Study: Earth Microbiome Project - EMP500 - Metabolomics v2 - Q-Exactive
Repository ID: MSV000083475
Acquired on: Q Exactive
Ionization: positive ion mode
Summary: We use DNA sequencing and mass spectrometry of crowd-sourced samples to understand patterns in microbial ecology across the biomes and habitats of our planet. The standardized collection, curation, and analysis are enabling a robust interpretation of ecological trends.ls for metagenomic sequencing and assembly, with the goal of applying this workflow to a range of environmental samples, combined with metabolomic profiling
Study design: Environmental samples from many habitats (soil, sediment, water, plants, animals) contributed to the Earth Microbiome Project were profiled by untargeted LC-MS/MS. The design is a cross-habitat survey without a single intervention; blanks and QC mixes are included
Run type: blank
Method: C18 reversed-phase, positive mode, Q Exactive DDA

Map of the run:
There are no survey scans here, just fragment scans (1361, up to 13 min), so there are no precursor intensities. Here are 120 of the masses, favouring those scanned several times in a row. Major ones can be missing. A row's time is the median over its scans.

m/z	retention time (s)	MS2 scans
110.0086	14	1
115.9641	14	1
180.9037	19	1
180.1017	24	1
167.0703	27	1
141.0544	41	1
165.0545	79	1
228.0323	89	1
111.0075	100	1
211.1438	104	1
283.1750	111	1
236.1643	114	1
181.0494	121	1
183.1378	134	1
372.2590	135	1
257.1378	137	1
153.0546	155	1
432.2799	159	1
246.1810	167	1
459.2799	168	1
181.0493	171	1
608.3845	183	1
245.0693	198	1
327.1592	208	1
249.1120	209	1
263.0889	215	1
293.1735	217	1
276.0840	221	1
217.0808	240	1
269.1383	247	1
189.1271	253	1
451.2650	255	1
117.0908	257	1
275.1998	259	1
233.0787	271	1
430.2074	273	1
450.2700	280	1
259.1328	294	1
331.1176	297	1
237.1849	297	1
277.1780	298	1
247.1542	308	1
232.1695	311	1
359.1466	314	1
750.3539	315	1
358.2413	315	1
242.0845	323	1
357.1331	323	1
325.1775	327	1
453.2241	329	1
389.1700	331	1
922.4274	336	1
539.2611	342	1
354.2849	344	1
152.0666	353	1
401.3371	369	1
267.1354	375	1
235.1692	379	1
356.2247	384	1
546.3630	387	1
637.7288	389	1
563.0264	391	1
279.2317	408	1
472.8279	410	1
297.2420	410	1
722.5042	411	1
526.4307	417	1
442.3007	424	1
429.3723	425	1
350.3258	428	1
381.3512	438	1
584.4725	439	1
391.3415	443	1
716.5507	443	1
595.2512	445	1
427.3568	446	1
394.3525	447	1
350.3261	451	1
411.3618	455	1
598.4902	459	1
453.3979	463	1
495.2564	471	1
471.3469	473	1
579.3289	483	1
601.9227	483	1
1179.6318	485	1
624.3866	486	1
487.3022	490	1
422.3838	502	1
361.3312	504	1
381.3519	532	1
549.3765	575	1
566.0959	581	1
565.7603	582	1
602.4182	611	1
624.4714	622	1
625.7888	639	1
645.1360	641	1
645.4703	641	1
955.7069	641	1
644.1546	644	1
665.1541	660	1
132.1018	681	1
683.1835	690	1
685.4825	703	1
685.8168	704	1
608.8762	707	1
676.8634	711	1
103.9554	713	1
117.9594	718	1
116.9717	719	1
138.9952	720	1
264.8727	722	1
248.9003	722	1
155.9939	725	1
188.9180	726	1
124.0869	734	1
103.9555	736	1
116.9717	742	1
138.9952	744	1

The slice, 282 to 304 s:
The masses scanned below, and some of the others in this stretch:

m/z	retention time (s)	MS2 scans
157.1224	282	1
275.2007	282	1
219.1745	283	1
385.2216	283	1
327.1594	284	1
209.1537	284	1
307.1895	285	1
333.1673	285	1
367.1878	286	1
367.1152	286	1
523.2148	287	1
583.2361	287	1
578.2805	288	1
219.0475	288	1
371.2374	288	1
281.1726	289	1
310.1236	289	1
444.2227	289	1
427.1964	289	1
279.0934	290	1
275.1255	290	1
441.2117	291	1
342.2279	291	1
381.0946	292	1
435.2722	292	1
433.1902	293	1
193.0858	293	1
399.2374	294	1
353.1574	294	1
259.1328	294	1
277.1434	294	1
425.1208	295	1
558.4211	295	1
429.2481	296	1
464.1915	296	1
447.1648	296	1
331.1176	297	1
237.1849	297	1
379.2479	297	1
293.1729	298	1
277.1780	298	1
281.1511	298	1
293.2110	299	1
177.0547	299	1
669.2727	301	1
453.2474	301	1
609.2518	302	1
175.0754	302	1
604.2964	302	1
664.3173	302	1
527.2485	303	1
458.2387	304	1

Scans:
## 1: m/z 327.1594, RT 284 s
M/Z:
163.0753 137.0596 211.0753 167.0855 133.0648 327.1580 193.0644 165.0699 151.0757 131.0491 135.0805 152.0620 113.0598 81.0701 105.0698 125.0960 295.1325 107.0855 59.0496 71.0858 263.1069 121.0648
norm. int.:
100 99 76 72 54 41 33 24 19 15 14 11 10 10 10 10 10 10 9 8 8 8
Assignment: Likely formula C20H22O4 ([M+H]+, ion C20H23O4+). Confidence 0.77.
Assigned peaks:
- 59.0496: C3H7O+
- 71.0858: C5H11+
- 81.0701: C6H9+
- 105.0698: C8H9+
- 107.0855: C8H11+
- 113.0598: C6H9O2+
- 121.0648: C8H9O+
- 125.0960: C8H13O+
- 131.0491: C9H7O+
- 133.0648: C9H9O+
- 135.0805: C9H11O+
- 137.0596: C8H9O2+
- 151.0757: C9H11O2+
- 152.0620: C12H8+•
- 163.0753: C10H11O2+
- 165.0699: C13H9+
- 167.0855: C13H11+
- 193.0644: C14H9O+
- 211.0753: C14H11O2+
- 263.1069: C18H15O2+
- 295.1325: C19H19O3+
- 327.1580: C20H23O4+ (precursor)

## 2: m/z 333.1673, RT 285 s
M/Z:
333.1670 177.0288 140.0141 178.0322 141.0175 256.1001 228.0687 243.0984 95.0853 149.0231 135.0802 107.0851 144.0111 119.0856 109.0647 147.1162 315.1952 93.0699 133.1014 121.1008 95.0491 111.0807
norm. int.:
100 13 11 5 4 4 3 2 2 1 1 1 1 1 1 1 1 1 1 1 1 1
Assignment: Tentative composition C17H26NaO5+. This ion alone may not settle the call.

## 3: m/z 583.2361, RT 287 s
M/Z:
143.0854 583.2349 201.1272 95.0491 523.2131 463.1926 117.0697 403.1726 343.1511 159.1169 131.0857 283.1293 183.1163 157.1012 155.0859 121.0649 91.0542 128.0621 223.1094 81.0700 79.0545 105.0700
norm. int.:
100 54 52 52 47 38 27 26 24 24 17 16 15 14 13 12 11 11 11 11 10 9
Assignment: Tentative composition C26H40NaO13+. Confidence 0.74.
Assigned peaks:
- 79.0545: C6H7+
- 81.0700: C6H9+
- 91.0542: C7H7+
- 95.0491: C6H7O+
- 105.0700: C8H9+
- 117.0697: C9H9+
- 121.0649: C8H9O+
- 128.0621: C10H8+•
- 131.0857: C10H11+
- 143.0854: C11H11+
- 155.0859: C12H11+
- 157.1012: C12H13+
- 159.1169: C12H15+
- 183.1163: C14H15+
- 201.1272: C14H17O+
- 223.1094: C14H16NaO+
- 343.1511: C18H24NaO5+
- 403.1726: C20H28NaO7+
- 463.1926: C22H32NaO9+
- 523.2131: C24H36NaO11+
- 583.2349: C26H40NaO13+ (precursor)

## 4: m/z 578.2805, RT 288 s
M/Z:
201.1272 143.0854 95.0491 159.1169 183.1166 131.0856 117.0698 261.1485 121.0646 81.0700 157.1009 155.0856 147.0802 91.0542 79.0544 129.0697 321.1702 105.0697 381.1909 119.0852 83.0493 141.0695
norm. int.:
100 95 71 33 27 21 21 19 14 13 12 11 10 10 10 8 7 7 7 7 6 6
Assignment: Likely formula C26H40O13 ([M+NH4]+, ion C26H44NO13+). Confidence 0.88.
Assigned peaks:
- 79.0544: C6H7+
- 81.0700: C6H9+
- 83.0493: C5H7O+
- 91.0542: C7H7+
- 95.0491: C6H7O+
- 105.0697: C8H9+
- 117.0698: C9H9+
- 119.0852: C9H11+
- 121.0646: C8H9O+
- 129.0697: C10H9+
- 131.0856: C10H11+
- 141.0695: C11H9+
- 143.0854: C11H11+
- 147.0802: C10H11O+
- 155.0856: C12H11+
- 157.1009: C12H13+
- 159.1169: C12H15+
- 183.1166: C14H15+
- 201.1272: C14H17O+
- 261.1485: C16H21O3+
- 321.1702: C18H25O5+
- 381.1909: C20H29O7+

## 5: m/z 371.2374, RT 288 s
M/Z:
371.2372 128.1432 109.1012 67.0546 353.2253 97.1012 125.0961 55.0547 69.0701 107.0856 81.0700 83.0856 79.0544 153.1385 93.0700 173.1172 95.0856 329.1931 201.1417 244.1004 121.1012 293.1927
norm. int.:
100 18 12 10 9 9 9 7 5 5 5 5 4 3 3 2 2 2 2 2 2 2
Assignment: Tentative composition C19H35N2O3S+. Confidence 0.69.
Assigned peaks:
- 55.0547: C4H7+
- 67.0546: C5H7+
- 69.0701: C5H9+
- 79.0544: C6H7+
- 81.0700: C6H9+
- 83.0856: C6H11+
- 93.0700: C7H9+
- 95.0856: C7H11+
- 97.1012: C7H13+
- 107.0856: C8H11+
- 109.1012: C8H13+
- 121.1012: C9H13+
- 125.0961: C8H13O+
- 128.1432: C8H18N+
- 153.1385: C9H17N2+
- 173.1172: C9H17O3+
- 201.1417: C10H21N2S+
- 244.1004: C11H18NO3S+
- 293.1927: C18H29OS+
- 353.2253: C19H33N2O2S+
- 371.2372: C19H35N2O3S+ (precursor)

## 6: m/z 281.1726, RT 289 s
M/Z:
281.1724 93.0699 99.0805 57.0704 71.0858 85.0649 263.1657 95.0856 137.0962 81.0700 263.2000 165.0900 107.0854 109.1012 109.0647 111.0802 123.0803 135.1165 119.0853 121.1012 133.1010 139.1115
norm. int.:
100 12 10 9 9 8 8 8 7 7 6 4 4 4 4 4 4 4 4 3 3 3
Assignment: Likely formula C14H26O4 ([M+Na]+, ion C14H26NaO4+). This scan alone may not settle the call. Confidence 0.70.
Assigned peaks:
- 57.0704: C4H9+
- 71.0858: C5H11+
- 81.0700: C6H9+
- 85.0649: C5H9O+
- 93.0699: C7H9+
- 95.0856: C7H11+
- 99.0805: C6H11O+
- 107.0854: C8H11+
- 109.0647: C7H9O+
- 109.1012: C8H13+
- 111.0802: C7H11O+
- 119.0853: C9H11+
- 121.1012: C9H13+
- 123.0803: C8H11O+
- 133.1010: C10H13+
- 135.1165: C10H15+
- 137.0962: C9H13O+
- 139.1115: C9H15O+
- 281.1724: C14H26NaO4+ (precursor)
Chance of each structure for C14H26O4 [M+Na]+:
- 0.14 Tetradecanedioic acid, O=C(O)CCCCCCCCCCCCC(=O)O
- 0.86 not listed

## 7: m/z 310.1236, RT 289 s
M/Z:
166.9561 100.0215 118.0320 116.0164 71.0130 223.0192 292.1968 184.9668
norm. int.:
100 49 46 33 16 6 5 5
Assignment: Tentative composition C12H25NO4PS+. Confidence 0.67.
Assigned peaks:
- 100.0215: C4H6NS+
- 116.0164: C4H6NOS+
- 118.0320: C4H8NOS+
- 166.9561: C3H4O4PS+
- 223.0192: C7H12O4PS+
Chance of each structure for C12H24NO4PS [M+H]+:
- 0.13 CCCCOP(=O)(OCCCC)SC=CC(=O)NC (in silico)
- 0.87 not listed

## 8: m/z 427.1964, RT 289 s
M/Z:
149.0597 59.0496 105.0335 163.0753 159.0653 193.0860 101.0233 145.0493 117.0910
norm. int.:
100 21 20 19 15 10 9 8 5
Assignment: Tentative composition C21H31O9+. This ion alone may not settle the call. Confidence 0.68.
Assigned peaks:
- 59.0496: C3H7O+
- 101.0233: C4H5O3+
- 105.0335: C7H5O+
- 117.0910: C6H13O2+
- 145.0493: C6H9O4+
- 149.0597: C9H9O2+
- 159.0653: C7H11O4+
- 163.0753: C10H11O2+
- 193.0860: C11H13O3+

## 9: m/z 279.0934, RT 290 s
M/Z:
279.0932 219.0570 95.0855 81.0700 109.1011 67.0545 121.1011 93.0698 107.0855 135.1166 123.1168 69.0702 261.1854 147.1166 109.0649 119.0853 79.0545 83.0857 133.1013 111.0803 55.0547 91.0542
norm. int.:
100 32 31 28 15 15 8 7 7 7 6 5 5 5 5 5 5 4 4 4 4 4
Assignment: The ion is C18H16OP+.

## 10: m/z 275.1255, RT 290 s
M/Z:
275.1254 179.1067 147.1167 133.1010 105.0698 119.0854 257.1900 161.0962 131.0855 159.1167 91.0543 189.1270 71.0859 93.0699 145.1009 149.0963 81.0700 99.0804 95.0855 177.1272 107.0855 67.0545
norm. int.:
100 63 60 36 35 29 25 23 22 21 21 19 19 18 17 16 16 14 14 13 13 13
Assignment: Tentative composition C14H20NaO4+. Confidence 0.69.
Assigned peaks:
- 67.0545: C5H7+
- 71.0859: C5H11+
- 81.0700: C6H9+
- 91.0543: C7H7+
- 93.0699: C7H9+
- 95.0855: C7H11+
- 99.0804: C6H11O+
- 105.0698: C8H9+
- 107.0855: C8H11+
- 119.0854: C9H11+
- 131.0855: C10H11+
- 133.1010: C10H13+
- 145.1009: C11H13+
- 147.1167: C11H15+
- 149.0963: C10H13O+
- 159.1167: C12H15+
- 161.0962: C11H13O+
- 177.1272: C12H17O+
- 179.1067: C11H15O2+
- 189.1270: C13H17O+
- 275.1254: C14H20NaO4+ (precursor)

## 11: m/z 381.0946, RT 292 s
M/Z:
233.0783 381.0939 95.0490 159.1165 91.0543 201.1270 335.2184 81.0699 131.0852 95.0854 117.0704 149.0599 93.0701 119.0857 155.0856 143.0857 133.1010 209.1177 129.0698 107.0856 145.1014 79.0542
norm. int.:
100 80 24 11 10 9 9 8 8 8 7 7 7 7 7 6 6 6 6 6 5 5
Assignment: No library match. Candidate ion formulas, none certain: C14H22O10P+ 0.49; C19H18NaO7+ 0.12. Fragments with one fitting formula: 159.1165 C12H15+, 155.0856 C12H11+, 145.1014 C11H13+, 143.0857 C11H11+, 133.1010 C10H13+, 131.0852 C10H11+, 129.0698 C10H9+, 119.0857 C9H11+, 117.0704 C9H9+, 107.0856 C8H11+, 95.0854 C7H11+, 95.0490 C6H7O+, 93.0701 C7H9+, 91.0543 C7H7+, 81.0699 C6H9+, 79.0542 C6H7+.

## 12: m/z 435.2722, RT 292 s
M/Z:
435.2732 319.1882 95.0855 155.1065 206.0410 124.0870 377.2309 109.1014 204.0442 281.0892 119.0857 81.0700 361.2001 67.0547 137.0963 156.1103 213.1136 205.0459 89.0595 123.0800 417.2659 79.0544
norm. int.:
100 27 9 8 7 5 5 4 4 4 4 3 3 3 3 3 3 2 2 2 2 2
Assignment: Likely formula C23H40O6 ([M+Na]+, ion C23H40NaO6+). This ion alone may not settle the call. Confidence 0.78.
Assigned peaks:
- 67.0547: C5H7+
- 79.0544: C6H7+
- 81.0700: C6H9+
- 95.0855: C7H11+
- 109.1014: C8H13+
- 119.0857: C9H11+
- 123.0800: C8H11O+
- 137.0963: C9H13O+
- 155.1065: C9H15O2+
- 319.1882: C17H28NaO4+
- 435.2732: C23H40NaO6+ (precursor)

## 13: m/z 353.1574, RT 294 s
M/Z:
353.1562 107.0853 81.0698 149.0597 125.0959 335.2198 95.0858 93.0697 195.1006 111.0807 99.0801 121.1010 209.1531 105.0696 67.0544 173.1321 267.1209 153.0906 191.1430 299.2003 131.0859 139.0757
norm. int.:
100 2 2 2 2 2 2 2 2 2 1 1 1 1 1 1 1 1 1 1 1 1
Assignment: Tentative composition C16H26NaO7+. This scan alone may not settle the call. Confidence 0.76.
Assigned peaks:
- 67.0544: C5H7+
- 81.0698: C6H9+
- 93.0697: C7H9+
- 95.0858: C7H11+
- 99.0801: C6H11O+
- 105.0696: C8H9+
- 107.0853: C8H11+
- 111.0807: C7H11O+
- 121.1010: C9H13+
- 125.0959: C8H13O+
- 131.0859: C10H11+
- 139.0757: C8H11O2+
- 149.0597: C9H9O2+
- 153.0906: C9H13O2+
- 173.1321: C13H17+
- 191.1430: C13H19O+
- 195.1006: C11H15O3+
- 209.1531: C13H21O2+
- 267.1209: C12H20NaO5+
- 353.1562: C16H26NaO7+ (precursor)

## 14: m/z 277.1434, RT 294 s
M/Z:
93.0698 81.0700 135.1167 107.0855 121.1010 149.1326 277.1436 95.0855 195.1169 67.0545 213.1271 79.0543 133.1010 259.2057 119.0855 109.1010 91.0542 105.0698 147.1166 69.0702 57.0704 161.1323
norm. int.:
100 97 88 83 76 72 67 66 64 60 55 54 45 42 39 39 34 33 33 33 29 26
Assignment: Tentative composition C16H21O4+. Confidence 0.84.
Assigned peaks:
- 57.0704: C4H9+
- 67.0545: C5H7+
- 69.0702: C5H9+
- 79.0543: C6H7+
- 81.0700: C6H9+
- 91.0542: C7H7+
- 93.0698: C7H9+
- 95.0855: C7H11+
- 105.0698: C8H9+
- 107.0855: C8H11+
- 109.1010: C8H13+
- 119.0855: C9H11+
- 121.1010: C9H13+
- 133.1010: C10H13+
- 135.1167: C10H15+
- 147.1166: C11H15+
- 149.1326: C11H17+
- 161.1323: C12H17+
- 195.1169: C15H15+
- 213.1271: C15H17O+
- 277.1436: C16H21O4+ (precursor)

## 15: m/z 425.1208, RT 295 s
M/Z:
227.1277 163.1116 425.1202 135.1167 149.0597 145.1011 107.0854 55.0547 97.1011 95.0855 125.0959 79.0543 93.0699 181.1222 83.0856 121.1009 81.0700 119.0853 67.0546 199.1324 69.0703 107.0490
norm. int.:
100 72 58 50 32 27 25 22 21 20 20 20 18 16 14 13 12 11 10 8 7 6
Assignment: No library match. Candidate ion formulas, none certain: C16H26O11P+ 0.53; C21H22NaO8+ 0.17. Under C16H26O11P+: assigned product ions: 227.1277 C12H19O4+, 199.1324 C11H19O3+, 181.1222 C11H17O2+, 163.1116 C11H15O+, 149.0597 C9H9O2+, 145.1011 C11H13+, 135.1167 C10H15+, 125.0959 C8H13O+, 121.1009 C9H13+, 119.0853 C9H11+, 107.0854 C8H11+, 107.0490 C7H7O+, 97.1011 C7H13+, 95.0855 C7H11+, 93.0699 C7H9+, 83.0856 C6H11+, 81.0700 C6H9+, 79.0543 C6H7+, 69.0703 C5H9+, 67.0546 C5H7+, 55.0547 C4H7+.

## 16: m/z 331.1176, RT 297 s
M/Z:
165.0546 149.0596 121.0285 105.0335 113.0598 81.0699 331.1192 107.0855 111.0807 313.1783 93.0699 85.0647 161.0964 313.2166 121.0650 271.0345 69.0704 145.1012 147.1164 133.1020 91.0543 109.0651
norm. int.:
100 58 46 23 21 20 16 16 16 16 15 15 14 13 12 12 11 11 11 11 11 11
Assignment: Tentative composition C18H19O6+. Confidence 0.82.
Assigned peaks:
- 69.0704: C5H9+
- 81.0699: C6H9+
- 85.0647: C5H9O+
- 91.0543: C7H7+
- 93.0699: C7H9+
- 105.0335: C7H5O+
- 107.0855: C8H11+
- 109.0651: C7H9O+
- 111.0807: C7H11O+
- 113.0598: C6H9O2+
- 121.0285: C7H5O2+
- 121.0650: C8H9O+
- 133.1020: C10H13+
- 145.1012: C11H13+
- 147.1164: C11H15+
- 149.0596: C9H9O2+
- 161.0964: C11H13O+
- 165.0546: C9H9O3+
- 331.1192: C18H19O6+ (precursor)

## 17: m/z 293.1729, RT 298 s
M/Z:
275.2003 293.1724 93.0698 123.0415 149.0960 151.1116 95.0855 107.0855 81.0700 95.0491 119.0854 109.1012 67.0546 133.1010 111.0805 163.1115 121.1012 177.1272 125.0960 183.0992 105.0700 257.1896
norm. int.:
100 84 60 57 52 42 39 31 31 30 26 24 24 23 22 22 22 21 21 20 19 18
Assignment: Tentative composition C15H26NaO4+. This scan alone may not settle the call. Confidence 0.69.
Assigned peaks:
- 67.0546: C5H7+
- 81.0700: C6H9+
- 93.0698: C7H9+
- 95.0491: C6H7O+
- 95.0855: C7H11+
- 105.0700: C8H9+
- 107.0855: C8H11+
- 109.1012: C8H13+
- 111.0805: C7H11O+
- 119.0854: C9H11+
- 121.1012: C9H13+
- 123.0415: C5H8NaO2+
- 125.0960: C8H13O+
- 133.1010: C10H13+
- 149.0960: C10H13O+
- 151.1116: C10H15O+
- 163.1115: C11H15O+
- 177.1272: C12H17O+
- 183.0992: C8H16NaO3+
- 293.1724: C15H26NaO4+ (precursor)

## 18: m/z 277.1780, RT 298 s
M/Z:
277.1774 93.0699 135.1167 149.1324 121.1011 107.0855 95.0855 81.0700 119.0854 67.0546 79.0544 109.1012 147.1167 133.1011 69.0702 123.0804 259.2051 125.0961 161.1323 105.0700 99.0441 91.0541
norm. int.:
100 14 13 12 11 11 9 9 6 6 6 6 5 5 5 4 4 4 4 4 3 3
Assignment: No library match. No confident formula. Fragments with one fitting formula: 161.1323 C12H17+, 149.1324 C11H17+, 147.1167 C11H15+, 135.1167 C10H15+, 133.1011 C10H13+, 125.0961 C8H13O+, 123.0804 C8H11O+, 121.1011 C9H13+, 119.0854 C9H11+, 109.1012 C8H13+, 107.0855 C8H11+, 105.0700 C8H9+, 99.0441 C5H7O2+, 95.0855 C7H11+, 93.0699 C7H9+, 91.0541 C7H7+, 81.0700 C6H9+, 79.0544 C6H7+, 69.0702 C5H9+, 67.0546 C5H7+.

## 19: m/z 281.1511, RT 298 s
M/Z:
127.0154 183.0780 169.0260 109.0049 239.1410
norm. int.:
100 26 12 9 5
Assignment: Tentative composition C14H26KO3+. This ion alone may not settle the call. Confidence 0.75.
Assigned peaks:
- 109.0049: C4H6KO+
- 127.0154: C4H8KO2+
- 169.0260: C6H10KO3+
- 183.0780: C8H16KO2+
- 239.1410: C12H24KO2+

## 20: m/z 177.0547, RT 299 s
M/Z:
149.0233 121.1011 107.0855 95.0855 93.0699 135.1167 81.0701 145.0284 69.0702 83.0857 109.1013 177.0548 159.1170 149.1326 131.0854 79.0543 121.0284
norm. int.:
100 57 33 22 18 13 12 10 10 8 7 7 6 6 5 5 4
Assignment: The ion is C10H9O3+.

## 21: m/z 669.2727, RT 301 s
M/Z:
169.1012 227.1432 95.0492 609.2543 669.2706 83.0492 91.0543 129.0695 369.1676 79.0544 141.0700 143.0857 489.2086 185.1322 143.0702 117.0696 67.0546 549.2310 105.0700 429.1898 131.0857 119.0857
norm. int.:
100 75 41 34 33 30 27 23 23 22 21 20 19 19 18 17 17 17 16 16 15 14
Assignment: Likely formula C30H46O15 ([M+Na]+, ion C30H46NaO15+). This ion alone may not settle the call. Confidence 0.84.
Assigned peaks:
- 67.0546: C5H7+
- 79.0544: C6H7+
- 83.0492: C5H7O+
- 91.0543: C7H7+
- 95.0492: C6H7O+
- 105.0700: C8H9+
- 117.0696: C9H9+
- 119.0857: C9H11+
- 129.0695: C10H9+
- 131.0857: C10H11+
- 141.0700: C11H9+
- 143.0702: C7H11O3+
- 143.0857: C11H11+
- 169.1012: C13H13+
- 185.1322: C14H17+
- 227.1432: C16H19O+
- 369.1676: C20H26NaO5+
- 489.2086: C24H34NaO9+
- 609.2543: C30H41O13+
- 669.2706: C30H46NaO15+ (precursor)

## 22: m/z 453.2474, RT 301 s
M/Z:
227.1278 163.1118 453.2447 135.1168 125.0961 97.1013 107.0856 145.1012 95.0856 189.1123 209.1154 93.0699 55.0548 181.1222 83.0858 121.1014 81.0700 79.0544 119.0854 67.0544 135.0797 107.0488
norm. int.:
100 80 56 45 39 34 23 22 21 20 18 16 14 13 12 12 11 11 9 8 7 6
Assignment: The ion at 227.1278 would be the monomer if this is a proton-bound dimer. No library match. Candidate ion formulas, none certain: C24H37O8+ 0.79. Under C24H37O8+: assigned product ions: 227.1278 C12H19O4+, 189.1123 C9H17O4+, 181.1222 C11H17O2+, 163.1118 C11H15O+, 145.1012 C11H13+, 135.1168 C10H15+, 135.0797 C9H11O+, 125.0961 C8H13O+, 121.1014 C9H13+, 119.0854 C9H11+, 107.0856 C8H11+, 107.0488 C7H7O+, 97.1013 C7H13+, 95.0856 C7H11+, 93.0699 C7H9+, 83.0858 C6H11+, 81.0700 C6H9+, 79.0544 C6H7+, 67.0544 C5H7+, 55.0548 C4H7+.

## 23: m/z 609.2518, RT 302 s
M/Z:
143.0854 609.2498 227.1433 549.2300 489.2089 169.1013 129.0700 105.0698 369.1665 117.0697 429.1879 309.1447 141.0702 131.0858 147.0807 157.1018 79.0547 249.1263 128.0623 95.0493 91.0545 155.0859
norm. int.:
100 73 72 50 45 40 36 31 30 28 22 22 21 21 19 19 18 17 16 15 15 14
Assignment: Likely formula C28H42O13 ([M+Na]+, ion C28H42NaO13+). Confidence 0.85.
Assigned peaks:
- 79.0547: C6H7+
- 91.0545: C7H7+
- 95.0493: C6H7O+
- 105.0698: C8H9+
- 117.0697: C9H9+
- 128.0623: C10H8+•
- 129.0700: C10H9+
- 131.0858: C10H11+
- 141.0702: C11H9+
- 143.0854: C11H11+
- 147.0807: C10H11O+
- 155.0859: C12H11+
- 157.1018: C12H13+
- 169.1013: C13H13+
- 227.1433: C16H19O+
- 249.1263: C18H17O+
- 369.1665: C20H26NaO5+
- 429.1879: C22H30NaO7+
- 489.2089: C24H34NaO9+
- 549.2300: C26H38NaO11+
- 609.2498: C28H42NaO13+ (precursor)

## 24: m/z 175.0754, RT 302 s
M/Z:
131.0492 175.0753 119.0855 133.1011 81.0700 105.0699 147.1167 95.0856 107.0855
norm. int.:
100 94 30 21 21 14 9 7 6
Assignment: The ion is C11H11O2+. Confidence 1.00.
Assigned peaks:
- 105.0699: C8H9+
- 119.0855: C9H11+
- 131.0492: C9H7O+
- 175.0753: C11H11O2+ (precursor)

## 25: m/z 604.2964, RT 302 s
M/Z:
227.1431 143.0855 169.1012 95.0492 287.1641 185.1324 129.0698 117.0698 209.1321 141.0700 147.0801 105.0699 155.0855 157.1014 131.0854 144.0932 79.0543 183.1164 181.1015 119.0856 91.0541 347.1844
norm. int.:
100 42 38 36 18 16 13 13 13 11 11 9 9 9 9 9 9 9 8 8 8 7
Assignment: Elutes with scan 23, and together they fit one molecule, C28H42O13, as [M+Na]+ there and [M+NH4]+ here. The ion is then C28H46NO13+.
Assigned peaks:
- 79.0543: C6H7+
- 91.0541: C7H7+
- 95.0492: C6H7O+
- 105.0699: C8H9+
- 117.0698: C9H9+
- 119.0856: C9H11+
- 129.0698: C10H9+
- 131.0854: C10H11+
- 141.0700: C11H9+
- 143.0855: C11H11+
- 147.0801: C10H11O+
- 155.0855: C12H11+
- 157.1014: C12H13+
- 169.1012: C13H13+
- 181.1015: C14H13+
- 183.1164: C14H15+
- 185.1324: C14H17+
- 209.1321: C16H17+
- 227.1431: C16H19O+
- 287.1641: C18H23O3+
- 347.1844: C20H27O5+

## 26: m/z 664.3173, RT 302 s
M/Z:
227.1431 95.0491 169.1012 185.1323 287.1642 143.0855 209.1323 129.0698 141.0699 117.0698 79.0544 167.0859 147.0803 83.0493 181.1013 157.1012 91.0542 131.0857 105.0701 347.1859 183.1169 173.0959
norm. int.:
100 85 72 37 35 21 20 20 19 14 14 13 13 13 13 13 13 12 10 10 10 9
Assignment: Elutes with scan 21, and the two masses fit one molecule, C30H46O15, as [M+Na]+ there and [M+NH4]+ here. That would make the ion C30H50NO15+.
Assigned peaks:
- 79.0544: C6H7+
- 83.0493: C5H7O+
- 91.0542: C7H7+
- 95.0491: C6H7O+
- 105.0701: C8H9+
- 117.0698: C9H9+
- 129.0698: C10H9+
- 131.0857: C10H11+
- 141.0699: C11H9+
- 143.0855: C11H11+
- 147.0803: C10H11O+
- 157.1012: C12H13+
- 167.0859: C13H11+
- 169.1012: C13H13+
- 173.0959: C12H13O+
- 181.1013: C14H13+
- 183.1169: C14H15+
- 185.1323: C14H17+
- 209.1323: C16H17+
- 227.1431: C16H19O+
- 287.1642: C18H23O3+
- 347.1859: C20H27O5+

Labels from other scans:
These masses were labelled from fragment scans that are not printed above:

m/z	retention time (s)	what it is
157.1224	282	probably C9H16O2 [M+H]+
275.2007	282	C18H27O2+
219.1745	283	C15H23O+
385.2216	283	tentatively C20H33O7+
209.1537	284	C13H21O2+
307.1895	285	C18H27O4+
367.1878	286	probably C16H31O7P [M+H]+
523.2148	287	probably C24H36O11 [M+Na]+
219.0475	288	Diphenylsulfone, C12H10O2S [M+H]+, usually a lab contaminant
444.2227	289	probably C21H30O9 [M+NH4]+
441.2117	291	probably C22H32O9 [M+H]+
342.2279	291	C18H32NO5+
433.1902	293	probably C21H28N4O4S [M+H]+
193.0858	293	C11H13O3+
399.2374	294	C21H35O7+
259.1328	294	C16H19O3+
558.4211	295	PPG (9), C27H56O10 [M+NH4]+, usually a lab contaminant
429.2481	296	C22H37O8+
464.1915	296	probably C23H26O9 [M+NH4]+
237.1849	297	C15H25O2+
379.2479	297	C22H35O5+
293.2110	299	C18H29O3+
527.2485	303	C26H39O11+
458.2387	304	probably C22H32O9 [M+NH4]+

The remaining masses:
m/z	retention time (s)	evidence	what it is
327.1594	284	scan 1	probably C20H22O4 [M+H]+
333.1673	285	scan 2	tentatively C17H26NaO5+
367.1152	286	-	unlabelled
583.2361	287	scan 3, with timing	probably [M+Na]+ of the molecule that gives 578.2805 (C26H40O13)
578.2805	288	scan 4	probably C26H40O13 [M+NH4]+
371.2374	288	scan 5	tentatively C19H35N2O3S+
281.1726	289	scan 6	probably C14H26O4 [M+Na]+
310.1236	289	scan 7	tentatively C12H25NO4PS+
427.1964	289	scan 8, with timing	probably [M+H]+ of the molecule that gives 444.2227 (C21H30O9)
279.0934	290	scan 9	probably C18H16OP+
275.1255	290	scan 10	tentatively C14H20NaO4+
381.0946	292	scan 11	unlabelled
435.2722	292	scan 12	probably C23H40O6 [M+Na]+
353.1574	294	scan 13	tentatively C16H26NaO7+
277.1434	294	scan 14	tentatively C16H21O4+
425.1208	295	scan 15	unlabelled
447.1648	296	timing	probably [M+H]+ of the molecule that gives 464.1915 (C23H26O9)
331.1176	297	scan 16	tentatively C18H19O6+
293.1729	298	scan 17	tentatively C15H26NaO4+
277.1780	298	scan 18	unlabelled
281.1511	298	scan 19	tentatively C14H26KO3+
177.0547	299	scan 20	probably C10H9O3+
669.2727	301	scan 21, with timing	probably [M+Na]+ of the molecule that gives 664.3173 (C30H46O15)
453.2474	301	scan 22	unlabelled
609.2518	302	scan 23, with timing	probably [M+Na]+ of the molecule that gives 604.2964 (C28H42O13)
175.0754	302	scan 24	C11H11O2+
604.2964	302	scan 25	probably C28H42O13 [M+NH4]+
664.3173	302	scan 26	probably C30H46O15 [M+NH4]+

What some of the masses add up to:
- At 288 s, 2 masses probably come from one molecule, C26H40O13: 578.2805 [M+NH4]+ and 583.2361 [M+Na]+.
- At 289 s, 2 masses probably come from one molecule, C21H30O9: 444.2227 [M+NH4]+ and 427.1964 [M+H]+.
- At 296 s, 2 masses probably come from one molecule, C23H26O9: 464.1915 [M+NH4]+ and 447.1648 [M+H]+.
- At 302 s, 2 masses probably come from one molecule, C28H42O13: 604.2964 [M+NH4]+ and 609.2518 [M+Na]+.
- At 302 s, 2 masses probably come from one molecule, C30H46O15: 664.3173 [M+NH4]+ and 669.2727 [M+Na]+.